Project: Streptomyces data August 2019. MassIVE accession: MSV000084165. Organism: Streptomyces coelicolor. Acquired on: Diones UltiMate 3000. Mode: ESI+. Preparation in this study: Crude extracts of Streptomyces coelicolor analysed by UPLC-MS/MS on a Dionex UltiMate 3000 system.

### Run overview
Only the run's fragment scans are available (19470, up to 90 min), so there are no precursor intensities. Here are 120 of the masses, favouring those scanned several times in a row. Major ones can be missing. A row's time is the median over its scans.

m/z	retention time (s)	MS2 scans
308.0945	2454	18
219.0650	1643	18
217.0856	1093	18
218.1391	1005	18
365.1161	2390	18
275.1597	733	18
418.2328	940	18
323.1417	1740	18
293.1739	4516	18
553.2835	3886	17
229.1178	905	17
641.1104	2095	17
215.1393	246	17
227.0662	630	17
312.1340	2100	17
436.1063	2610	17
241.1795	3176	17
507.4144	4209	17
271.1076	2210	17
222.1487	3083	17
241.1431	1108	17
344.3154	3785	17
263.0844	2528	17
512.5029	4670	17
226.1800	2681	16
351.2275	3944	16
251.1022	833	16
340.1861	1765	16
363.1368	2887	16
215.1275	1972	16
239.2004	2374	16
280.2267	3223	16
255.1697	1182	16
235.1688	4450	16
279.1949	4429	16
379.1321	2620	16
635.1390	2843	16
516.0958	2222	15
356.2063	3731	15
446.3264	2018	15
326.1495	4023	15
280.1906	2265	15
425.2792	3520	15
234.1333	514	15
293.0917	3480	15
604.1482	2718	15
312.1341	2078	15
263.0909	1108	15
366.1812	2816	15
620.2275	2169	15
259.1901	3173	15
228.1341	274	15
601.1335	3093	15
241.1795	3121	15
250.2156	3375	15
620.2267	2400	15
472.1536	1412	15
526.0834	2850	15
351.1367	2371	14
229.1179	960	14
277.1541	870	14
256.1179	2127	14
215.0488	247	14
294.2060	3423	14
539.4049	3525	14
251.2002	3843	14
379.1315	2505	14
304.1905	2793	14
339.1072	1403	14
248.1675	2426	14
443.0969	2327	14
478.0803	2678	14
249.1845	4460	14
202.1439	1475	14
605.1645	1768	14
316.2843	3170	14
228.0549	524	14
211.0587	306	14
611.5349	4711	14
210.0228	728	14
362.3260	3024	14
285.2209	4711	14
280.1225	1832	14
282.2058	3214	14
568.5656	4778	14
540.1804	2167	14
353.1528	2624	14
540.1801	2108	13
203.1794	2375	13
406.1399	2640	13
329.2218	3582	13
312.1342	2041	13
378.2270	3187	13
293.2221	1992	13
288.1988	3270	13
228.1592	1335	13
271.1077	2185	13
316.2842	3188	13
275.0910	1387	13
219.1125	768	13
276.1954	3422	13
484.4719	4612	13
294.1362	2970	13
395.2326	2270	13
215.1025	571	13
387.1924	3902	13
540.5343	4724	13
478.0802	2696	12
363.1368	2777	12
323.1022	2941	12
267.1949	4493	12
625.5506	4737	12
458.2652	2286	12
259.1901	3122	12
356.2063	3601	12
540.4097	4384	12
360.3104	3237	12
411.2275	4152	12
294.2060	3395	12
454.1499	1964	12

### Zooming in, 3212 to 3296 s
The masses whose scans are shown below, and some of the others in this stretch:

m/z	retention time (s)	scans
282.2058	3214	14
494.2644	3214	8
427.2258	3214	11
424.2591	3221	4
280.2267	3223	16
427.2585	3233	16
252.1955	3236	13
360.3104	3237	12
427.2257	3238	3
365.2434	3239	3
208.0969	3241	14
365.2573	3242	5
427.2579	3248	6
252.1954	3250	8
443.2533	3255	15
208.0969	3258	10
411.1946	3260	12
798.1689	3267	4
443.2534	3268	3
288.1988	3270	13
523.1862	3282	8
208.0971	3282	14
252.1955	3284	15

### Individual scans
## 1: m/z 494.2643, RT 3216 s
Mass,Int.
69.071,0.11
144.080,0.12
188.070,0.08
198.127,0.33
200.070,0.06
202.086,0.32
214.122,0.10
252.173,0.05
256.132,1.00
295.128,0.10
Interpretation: Ion C28H36N3O5+, likely [M+H]+ of C28H35N3O5; structure open. (p = 0.86).
Peak assignments:
  295.128 = C14H19N2O5+
  256.132 = C16H18NO2+
  252.173 = C18H22N+
  214.122 = C14H16NO+
  202.086 = C12H12NO2+
  200.070 = C12H10NO2+
  198.127 = C14H16N+
  188.070 = C11H10NO2+
  144.080 = C10H10N+
  69.071 = C5H9+

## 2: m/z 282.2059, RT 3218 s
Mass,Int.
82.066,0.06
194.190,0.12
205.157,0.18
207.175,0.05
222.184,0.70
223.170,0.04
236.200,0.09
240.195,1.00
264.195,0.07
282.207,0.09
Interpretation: Tentative composition C16H28NO3+. (p = 0.88).
Peak assignments:
  282.207 = precursor
  264.195 = C16H26NO2+ loss of H2O
  240.195 = C14H26NO2+ loss of C2H2O
  236.200 = C15H26NO+ loss of CH2O2
  223.170 = C14H23O2+ loss of C2H5NO
  222.184 = C14H24NO+ loss of C2H4O2
  207.175 = C14H23O+ loss of C2H5NO2
  205.157 = C14H21O+ loss of C2H7NO2
  194.190 = C13H24N+ loss of C3H4O3
  82.066 = C5H8N+

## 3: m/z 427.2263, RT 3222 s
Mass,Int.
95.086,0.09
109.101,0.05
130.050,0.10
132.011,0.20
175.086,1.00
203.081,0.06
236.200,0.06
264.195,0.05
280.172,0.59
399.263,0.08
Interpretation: Small ions: 130.050 C5H8NO3+, 109.101 C8H13+, 95.086 C7H11+. Candidate ion formulas, none certain: C21H35N2O5S+ 0.16. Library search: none.

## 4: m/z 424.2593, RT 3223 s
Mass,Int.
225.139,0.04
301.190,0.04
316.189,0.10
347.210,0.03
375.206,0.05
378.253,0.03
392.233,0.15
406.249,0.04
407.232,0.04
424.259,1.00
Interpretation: Tentative composition C25H34N3O3+. A better scan would help confirm this. (p = 0.81).
Peak assignments:
  424.259 = precursor
  407.232 = C25H31N2O3+ loss of NH3
  406.249 = C25H32N3O2+ loss of H2O
  392.233 = C24H30N3O2+ loss of CH4O
  378.253 = C24H32N3O+ loss of CH2O2
  375.206 = C24H27N2O2+
  347.210 = C23H27N2O+ loss of C2H7NO2
  316.189 = C19H26NO3+
  301.190 = C18H25N2O2+
  225.139 = C15H17N2+

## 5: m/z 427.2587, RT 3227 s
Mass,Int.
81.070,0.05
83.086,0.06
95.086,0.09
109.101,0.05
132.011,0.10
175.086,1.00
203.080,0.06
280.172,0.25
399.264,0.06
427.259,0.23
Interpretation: Small ions: 109.101 C8H13+, 95.086 C7H11+, 83.086 C6H11+, 81.070 C6H9+. No formula scored well. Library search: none.

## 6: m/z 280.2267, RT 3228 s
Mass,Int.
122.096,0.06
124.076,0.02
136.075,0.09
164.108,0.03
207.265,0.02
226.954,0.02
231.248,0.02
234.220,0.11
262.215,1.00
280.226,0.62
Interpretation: Ion C17H30NO2+, likely [M+H]+ of C17H29NO2; structure open. (p = 0.86).
Peak assignments:
  280.226 = precursor
  262.215 = C17H28NO+ loss of H2O
  234.220 = C16H28N+ loss of CH2O2
  136.075 = C8H10NO+
  122.096 = C8H12N+

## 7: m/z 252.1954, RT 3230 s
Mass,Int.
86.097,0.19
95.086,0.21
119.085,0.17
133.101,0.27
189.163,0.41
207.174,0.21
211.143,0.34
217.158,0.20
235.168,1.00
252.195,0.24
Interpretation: The ion is C15H26NO2+. (p = 1.00).
Peak assignments:
  252.195 = precursor
  235.168 = C15H23O2+ loss of NH3
  217.158 = C15H21O+ loss of H2O + NH3
  207.174 = C14H23O+ loss of CH3NO
  189.163 = C14H21+ loss of CH5NO2
  133.101 = C10H13+
  119.085 = C9H11+
  95.086 = C7H11+

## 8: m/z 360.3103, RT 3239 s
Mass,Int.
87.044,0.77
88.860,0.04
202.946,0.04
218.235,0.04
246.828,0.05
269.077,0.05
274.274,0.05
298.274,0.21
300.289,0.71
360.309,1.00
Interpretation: The ion is C20H42NO4+. (p = 1.00).
Peak assignments:
  360.309 = precursor
  300.289 = C18H38NO2+ loss of C2H4O2
  298.274 = C18H36NO2+ loss of C2H6O2
  274.274 = C16H36NO2+ loss of C4H6O2
  87.044 = C4H7O2+

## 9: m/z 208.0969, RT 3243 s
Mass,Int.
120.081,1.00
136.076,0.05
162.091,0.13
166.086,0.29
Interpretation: Tentatively N-acetylphenylalanine, CC(=O)NC(Cc1ccccc1)C(=O)O (C11H13NO3, [M+H]+). (p = 0.61).
Peak assignments:
  166.086 = C9H12NO2+ loss of C2H2O
  162.091 = C10H12NO+ loss of CH2O2
  136.076 = C8H10NO+ loss of C3H4O2
  120.081 = C8H10N+ loss of C3H4O3
Ranked candidates for C11H13NO3 [M+H]+:
  N-acetylphenylalanine, CC(=O)NC(Cc1ccccc1)C(=O)O: 0.61
  none of these: 0.39

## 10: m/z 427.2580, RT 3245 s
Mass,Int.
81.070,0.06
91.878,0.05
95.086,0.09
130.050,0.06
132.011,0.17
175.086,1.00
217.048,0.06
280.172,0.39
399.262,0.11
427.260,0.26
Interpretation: Tentative composition C25H35N2O4+. A better scan would help confirm this. (p = 0.69).
Peak assignments:
  427.260 = precursor
  399.262 = C24H35N2O3+ loss of CO
  217.048 = C12H9O4+
  175.086 = C10H11N2O+
  130.050 = C5H8NO3+
  95.086 = C7H11+
  81.070 = C6H9+
Ranked candidates for C25H34N2O4 [M+H]+:
  CCCCCCCCCCCC1=C(O)C(=O)C=C(Nc2ccc(NC(C)=O)cc2)C1=O: 0.26
  none of these: 0.74

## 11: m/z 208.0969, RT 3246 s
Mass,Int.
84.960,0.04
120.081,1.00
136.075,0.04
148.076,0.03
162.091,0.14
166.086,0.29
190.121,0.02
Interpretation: Tentatively N-acetylphenylalanine, CC(=O)NC(Cc1ccccc1)C(=O)O (C11H13NO3, [M+H]+). (p = 0.61).
Peak assignments:
  166.086 = C9H12NO2+ loss of C2H2O
  162.091 = C10H12NO+ loss of CH2O2
  136.075 = C8H10NO+ loss of C3H4O2
  120.081 = C8H10N+ loss of C3H4O3
Ranked candidates for C11H13NO3 [M+H]+:
  N-acetylphenylalanine, CC(=O)NC(Cc1ccccc1)C(=O)O: 0.61
  none of these: 0.39

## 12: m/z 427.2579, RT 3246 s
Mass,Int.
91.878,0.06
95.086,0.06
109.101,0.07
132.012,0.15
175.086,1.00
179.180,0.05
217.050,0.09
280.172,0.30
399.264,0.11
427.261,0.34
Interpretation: Tentative composition C25H35N2O4+. A better scan would help confirm this. (p = 0.71).
Peak assignments:
  427.261 = precursor
  399.264 = C24H35N2O3+ loss of CO
  217.050 = C12H9O4+
  179.180 = C13H23+
  175.086 = C10H11N2O+
  109.101 = C8H13+
  95.086 = C7H11+
Ranked candidates for C25H34N2O4 [M+H]+:
  CCCCCCCCCCCC1=C(O)C(=O)C=C(Nc2ccc(NC(C)=O)cc2)C1=O: 0.26
  none of these: 0.74

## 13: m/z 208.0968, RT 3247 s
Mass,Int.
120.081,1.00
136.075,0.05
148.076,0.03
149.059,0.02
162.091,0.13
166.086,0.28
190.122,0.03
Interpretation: Tentatively N-acetylphenylalanine, CC(=O)NC(Cc1ccccc1)C(=O)O (C11H13NO3, [M+H]+). (p = 0.61). Class: Carboxylic acids and derivatives.
Peak assignments:
  166.086 = C9H12NO2+ loss of C2H2O
  162.091 = C10H12NO+ loss of CH2O2
  136.075 = C8H10NO+ loss of C3H4O2
  120.081 = C8H10N+ loss of C3H4O3
Ranked candidates for C11H13NO3 [M+H]+:
  N-acetylphenylalanine, CC(=O)NC(Cc1ccccc1)C(=O)O: 0.61
  none of these: 0.39

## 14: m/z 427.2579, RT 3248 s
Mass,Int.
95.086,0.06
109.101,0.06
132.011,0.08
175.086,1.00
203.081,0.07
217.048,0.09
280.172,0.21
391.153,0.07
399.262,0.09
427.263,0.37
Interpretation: Ion C25H35N2O4+, likely [M+H]+ of C25H34N2O4; structure open. A better scan would help confirm this. (p = 0.71).
Peak assignments:
  427.263 = precursor
  399.262 = C24H35N2O3+ loss of CO
  217.048 = C12H9O4+
  203.081 = C11H11N2O2+
  175.086 = C10H11N2O+
  109.101 = C8H13+
  95.086 = C7H11+
Ranked candidates for C25H34N2O4 [M+H]+:
  CCCCCCCCCCCC1=C(O)C(=O)C=C(Nc2ccc(NC(C)=O)cc2)C1=O: 0.26
  none of these: 0.74

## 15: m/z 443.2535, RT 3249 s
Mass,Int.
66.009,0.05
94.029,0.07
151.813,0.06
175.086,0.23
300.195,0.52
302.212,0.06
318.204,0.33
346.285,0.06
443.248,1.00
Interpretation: Small ions: 94.029 C5H4NO+. Candidate ion formulas, none certain: C25H35N2O5+ 0.44. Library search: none.

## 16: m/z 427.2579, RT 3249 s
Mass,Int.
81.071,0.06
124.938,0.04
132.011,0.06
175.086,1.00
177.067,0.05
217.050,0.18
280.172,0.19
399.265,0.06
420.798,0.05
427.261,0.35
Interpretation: Ion C25H35N2O4+, likely [M+H]+ of C25H34N2O4; structure open. A better scan would help confirm this. (p = 0.71).
Peak assignments:
  427.261 = precursor
  399.265 = C24H35N2O3+ loss of CO
  217.050 = C12H9O4+
  177.067 = C9H9N2O2+
  175.086 = C10H11N2O+
Ranked candidates for C25H34N2O4 [M+H]+:
  CCCCCCCCCCCC1=C(O)C(=O)C=C(Nc2ccc(NC(C)=O)cc2)C1=O: 0.29
  none of these: 0.71

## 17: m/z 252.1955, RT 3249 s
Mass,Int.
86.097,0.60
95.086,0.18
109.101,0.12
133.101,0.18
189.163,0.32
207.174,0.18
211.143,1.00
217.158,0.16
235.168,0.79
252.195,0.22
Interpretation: The ion is C15H26NO2+. (p = 0.99).
Peak assignments:
  252.195 = precursor
  235.168 = C15H23O2+ loss of NH3
  217.158 = C15H21O+ loss of H2O + NH3
  207.174 = C14H23O+ loss of CH3NO
  189.163 = C14H21+ loss of CH5NO2
  133.101 = C10H13+
  109.101 = C8H13+
  95.086 = C7H11+
  86.097 = C5H12N+

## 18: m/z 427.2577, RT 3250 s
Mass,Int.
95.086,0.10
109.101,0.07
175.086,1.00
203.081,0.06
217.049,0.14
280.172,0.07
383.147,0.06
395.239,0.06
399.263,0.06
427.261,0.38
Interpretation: Ion C25H35N2O4+, likely [M+H]+ of C25H34N2O4; structure open. A better scan would help confirm this. (p = 0.72).
Peak assignments:
  427.261 = precursor
  399.263 = C24H35N2O3+ loss of CO
  217.049 = C12H9O4+
  203.081 = C11H11N2O2+
  175.086 = C10H11N2O+
  109.101 = C8H13+
  95.086 = C7H11+
Ranked candidates for C25H34N2O4 [M+H]+:
  CCCCCCCCCCCC1=C(O)C(=O)C=C(Nc2ccc(NC(C)=O)cc2)C1=O: 0.29
  none of these: 0.71

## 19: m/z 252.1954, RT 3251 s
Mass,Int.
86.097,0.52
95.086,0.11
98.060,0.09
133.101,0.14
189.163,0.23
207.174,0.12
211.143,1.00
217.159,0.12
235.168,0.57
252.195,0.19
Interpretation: The ion is C15H26NO2+. (p = 1.00).
Peak assignments:
  252.195 = precursor
  235.168 = C15H23O2+ loss of NH3
  217.159 = C15H21O+ loss of H2O + NH3
  207.174 = C14H23O+ loss of CH3NO
  189.163 = C14H21+ loss of CH5NO2
  133.101 = C10H13+
  98.060 = C5H8NO+
  95.086 = C7H11+
  86.097 = C5H12N+

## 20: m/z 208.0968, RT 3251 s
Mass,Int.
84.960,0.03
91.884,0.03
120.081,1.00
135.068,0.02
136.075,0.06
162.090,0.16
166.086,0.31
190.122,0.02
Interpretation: Tentatively N-acetylphenylalanine, CC(=O)NC(Cc1ccccc1)C(=O)O (C11H13NO3, [M+H]+). (p = 0.61). Class: Carboxylic acids and derivatives.
Peak assignments:
  166.086 = C9H12NO2+ loss of C2H2O
  162.090 = C10H12NO+ loss of CH2O2
  136.075 = C8H10NO+ loss of C3H4O2
  120.081 = C8H10N+ loss of C3H4O3
Ranked candidates for C11H13NO3 [M+H]+:
  N-acetylphenylalanine, CC(=O)NC(Cc1ccccc1)C(=O)O: 0.61
  none of these: 0.39

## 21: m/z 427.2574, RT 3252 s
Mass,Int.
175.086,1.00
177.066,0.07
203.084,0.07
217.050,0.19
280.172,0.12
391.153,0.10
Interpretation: Ion C25H35N2O4+, likely [M+H]+ of C25H34N2O4; structure open. A better scan would help confirm this. (p = 0.71).
Peak assignments:
  217.050 = C12H9O4+
  177.066 = C9H9N2O2+
  175.086 = C10H11N2O+
Ranked candidates for C25H34N2O4 [M+H]+:
  CCCCCCCCCCCC1=C(O)C(=O)C=C(Nc2ccc(NC(C)=O)cc2)C1=O: 0.26
  none of these: 0.74

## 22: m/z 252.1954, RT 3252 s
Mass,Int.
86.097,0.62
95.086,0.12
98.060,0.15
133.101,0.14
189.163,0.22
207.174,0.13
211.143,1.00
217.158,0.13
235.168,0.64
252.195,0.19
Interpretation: The ion is C15H26NO2+. (p = 1.00).
Peak assignments:
  252.195 = precursor
  235.168 = C15H23O2+ loss of NH3
  217.158 = C15H21O+ loss of H2O + NH3
  207.174 = C14H23O+ loss of CH3NO
  189.163 = C14H21+ loss of CH5NO2
  133.101 = C10H13+
  98.060 = C5H8NO+
  95.086 = C7H11+
  86.097 = C5H12N+

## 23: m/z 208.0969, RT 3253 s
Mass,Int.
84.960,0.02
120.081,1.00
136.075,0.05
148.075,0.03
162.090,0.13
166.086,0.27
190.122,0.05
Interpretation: Tentatively N-acetylphenylalanine, CC(=O)NC(Cc1ccccc1)C(=O)O (C11H13NO3, [M+H]+). (p = 0.61). Class: Carboxylic acids and derivatives.
Peak assignments:
  166.086 = C9H12NO2+ loss of C2H2O
  162.090 = C10H12NO+ loss of CH2O2
  136.075 = C8H10NO+ loss of C3H4O2
  120.081 = C8H10N+ loss of C3H4O3
Ranked candidates for C11H13NO3 [M+H]+:
  N-acetylphenylalanine, CC(=O)NC(Cc1ccccc1)C(=O)O: 0.61
  none of these: 0.39

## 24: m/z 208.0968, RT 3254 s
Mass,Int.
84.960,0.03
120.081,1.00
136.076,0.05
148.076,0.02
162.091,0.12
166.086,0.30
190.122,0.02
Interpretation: Tentatively N-acetylphenylalanine, CC(=O)NC(Cc1ccccc1)C(=O)O (C11H13NO3, [M+H]+). (p = 0.61).
Peak assignments:
  166.086 = C9H12NO2+ loss of C2H2O
  162.091 = C10H12NO+ loss of CH2O2
  136.076 = C8H10NO+ loss of C3H4O2
  120.081 = C8H10N+ loss of C3H4O3
Ranked candidates for C11H13NO3 [M+H]+:
  N-acetylphenylalanine, CC(=O)NC(Cc1ccccc1)C(=O)O: 0.61
  none of these: 0.39

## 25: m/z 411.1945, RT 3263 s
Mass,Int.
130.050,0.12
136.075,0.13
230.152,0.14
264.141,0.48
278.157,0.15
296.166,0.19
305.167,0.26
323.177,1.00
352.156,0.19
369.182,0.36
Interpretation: Ion C20H31N2O5S+, likely [M+H]+ of C20H30N2O5S; structure open. (p = 0.76).
Peak assignments:
  369.182 = C18H29N2O4S+ loss of C2H2O
  352.156 = C18H26NO4S+ loss of C2H5NO
  323.177 = C17H27N2O2S+ loss of C3H4O3
  305.167 = C17H25N2OS+
  296.166 = C16H26NO2S+
  278.157 = C16H24NOS+
  264.141 = C15H22NOS+
  230.152 = C15H20NO+
  136.075 = C8H10NO+
  130.050 = C5H8NO3+

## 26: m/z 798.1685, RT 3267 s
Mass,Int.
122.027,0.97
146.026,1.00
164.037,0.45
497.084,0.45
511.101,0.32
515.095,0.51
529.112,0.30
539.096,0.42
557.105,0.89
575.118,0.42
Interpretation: Tentative composition C37H36NO17S+. (p = 0.81).
Peak assignments:
  515.095 = C28H19O10+
  511.101 = C29H19O9+
  497.084 = C28H17O9+
  164.037 = C5H10NO3S+
  146.026 = C5H8NO2S+
  122.027 = C3H8NO2S+

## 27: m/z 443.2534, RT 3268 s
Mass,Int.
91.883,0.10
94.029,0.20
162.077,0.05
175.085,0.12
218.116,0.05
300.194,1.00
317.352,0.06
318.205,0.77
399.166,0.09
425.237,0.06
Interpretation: The ion is C25H35N2O5+. (p = 1.00).
Peak assignments:
  318.205 = C19H28NO3+
  300.194 = C19H26NO2+
  218.116 = C13H16NO2+
  175.085 = C10H11N2O+
  94.029 = C5H4NO+

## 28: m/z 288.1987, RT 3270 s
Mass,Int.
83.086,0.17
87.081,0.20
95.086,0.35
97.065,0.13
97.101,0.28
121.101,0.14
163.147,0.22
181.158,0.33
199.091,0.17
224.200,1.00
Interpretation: Ion C15H30NO2S+, likely [M+H]+ of C15H29NO2S; structure open. (p = 0.70).
Peak assignments:
  224.200 = C14H26NO+ loss of CH4OS
  181.158 = C12H21O+
  163.147 = C12H19+
  121.101 = C9H13+
  97.101 = C7H13+
  97.065 = C6H9O+
  95.086 = C7H11+
  87.081 = C5H11O+
  83.086 = C6H11+

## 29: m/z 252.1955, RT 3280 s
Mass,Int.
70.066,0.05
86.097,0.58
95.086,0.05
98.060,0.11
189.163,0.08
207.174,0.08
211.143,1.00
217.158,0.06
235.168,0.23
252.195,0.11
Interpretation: The ion is C15H26NO2+.

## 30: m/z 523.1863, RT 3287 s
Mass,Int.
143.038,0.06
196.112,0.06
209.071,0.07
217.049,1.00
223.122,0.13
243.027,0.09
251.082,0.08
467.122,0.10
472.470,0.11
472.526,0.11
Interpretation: Tentative composition C31H27N2O6+. (p = 0.74).
Peak assignments:
  467.122 = C27H19N2O6+ loss of C4H8
  251.082 = C15H11N2O2+
  243.027 = C13H7O5+
  223.122 = C15H15N2+
  217.049 = C12H9O4+
  209.071 = C13H9N2O+
  196.112 = C14H14N+

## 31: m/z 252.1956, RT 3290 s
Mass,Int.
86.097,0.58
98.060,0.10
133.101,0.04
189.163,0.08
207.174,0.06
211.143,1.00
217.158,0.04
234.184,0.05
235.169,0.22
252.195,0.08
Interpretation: The ion is C15H26NO2+. Some main peaks are unassigned, so the spectrum may be mixed.

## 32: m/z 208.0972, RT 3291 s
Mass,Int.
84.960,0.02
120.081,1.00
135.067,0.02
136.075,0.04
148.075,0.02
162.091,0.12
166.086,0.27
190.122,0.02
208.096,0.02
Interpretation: Tentatively N-acetylphenylalanine, CC(=O)NC(Cc1ccccc1)C(=O)O (C11H13NO3, [M+H]+). (p = 0.61).
Peak assignments:
  208.096 = precursor
  166.086 = C9H12NO2+ loss of C2H2O
  162.091 = C10H12NO+ loss of CH2O2
  120.081 = C8H10N+ loss of C3H4O3
Ranked candidates for C11H13NO3 [M+H]+:
  N-acetylphenylalanine, CC(=O)NC(Cc1ccccc1)C(=O)O: 0.61
  none of these: 0.39

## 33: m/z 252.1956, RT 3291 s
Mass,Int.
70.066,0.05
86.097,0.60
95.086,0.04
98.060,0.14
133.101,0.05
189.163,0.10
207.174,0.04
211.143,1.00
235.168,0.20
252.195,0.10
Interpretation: The ion is C15H26NO2+.

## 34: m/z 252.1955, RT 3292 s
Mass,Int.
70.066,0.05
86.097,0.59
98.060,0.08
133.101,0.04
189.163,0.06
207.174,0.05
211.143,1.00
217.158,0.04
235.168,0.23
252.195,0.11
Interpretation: The ion is C15H26NO2+. Some main peaks are unassigned, so the spectrum may be mixed.

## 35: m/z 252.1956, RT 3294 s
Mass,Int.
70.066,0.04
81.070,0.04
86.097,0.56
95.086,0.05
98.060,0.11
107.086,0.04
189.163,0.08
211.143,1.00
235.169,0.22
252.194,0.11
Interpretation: The ion is C15H26NO2+. Some main peaks are unassigned, so the spectrum may be mixed.

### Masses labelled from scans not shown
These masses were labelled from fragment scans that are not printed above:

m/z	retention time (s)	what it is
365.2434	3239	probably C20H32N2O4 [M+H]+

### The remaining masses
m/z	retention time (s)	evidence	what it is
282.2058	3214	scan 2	tentatively C16H28NO3+
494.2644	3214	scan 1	probably C28H35N3O5 [M+H]+
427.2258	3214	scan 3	unknown
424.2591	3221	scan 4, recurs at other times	tentatively C25H34N3O3+ (perhaps background, or a peak's tail)
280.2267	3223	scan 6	probably C17H29NO2 [M+H]+
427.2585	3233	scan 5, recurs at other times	unknown (perhaps background, or a peak's tail)
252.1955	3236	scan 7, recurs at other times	C15H26NO2+ (perhaps background, or a peak's tail)
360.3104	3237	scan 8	C20H42NO4+
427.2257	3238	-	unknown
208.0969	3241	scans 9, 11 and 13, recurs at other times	tentatively N-acetylphenylalanine, C11H13NO3 [M+H]+ (perhaps background, or a peak's tail)
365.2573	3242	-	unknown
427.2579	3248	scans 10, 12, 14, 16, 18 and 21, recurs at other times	probably C25H34N2O4 [M+H]+ (perhaps background, or a peak's tail)
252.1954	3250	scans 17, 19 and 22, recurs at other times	C15H26NO2+ (perhaps background, or a peak's tail)
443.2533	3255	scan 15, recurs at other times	unknown (perhaps background, or a peak's tail)
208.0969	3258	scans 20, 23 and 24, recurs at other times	tentatively N-acetylphenylalanine, C11H13NO3 [M+H]+ (perhaps background, or a peak's tail)
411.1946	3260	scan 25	probably C20H30N2O5S [M+H]+
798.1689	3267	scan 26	tentatively C37H36NO17S+
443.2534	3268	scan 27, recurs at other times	C25H35N2O5+ (perhaps background, or a peak's tail)
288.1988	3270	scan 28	probably C15H29NO2S [M+H]+
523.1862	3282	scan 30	tentatively C31H27N2O6+
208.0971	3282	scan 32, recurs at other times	tentatively N-acetylphenylalanine, C11H13NO3 [M+H]+ (perhaps background, or a peak's tail)
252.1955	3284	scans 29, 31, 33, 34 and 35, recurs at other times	probably C15H26NO2+ (perhaps background, or a peak's tail)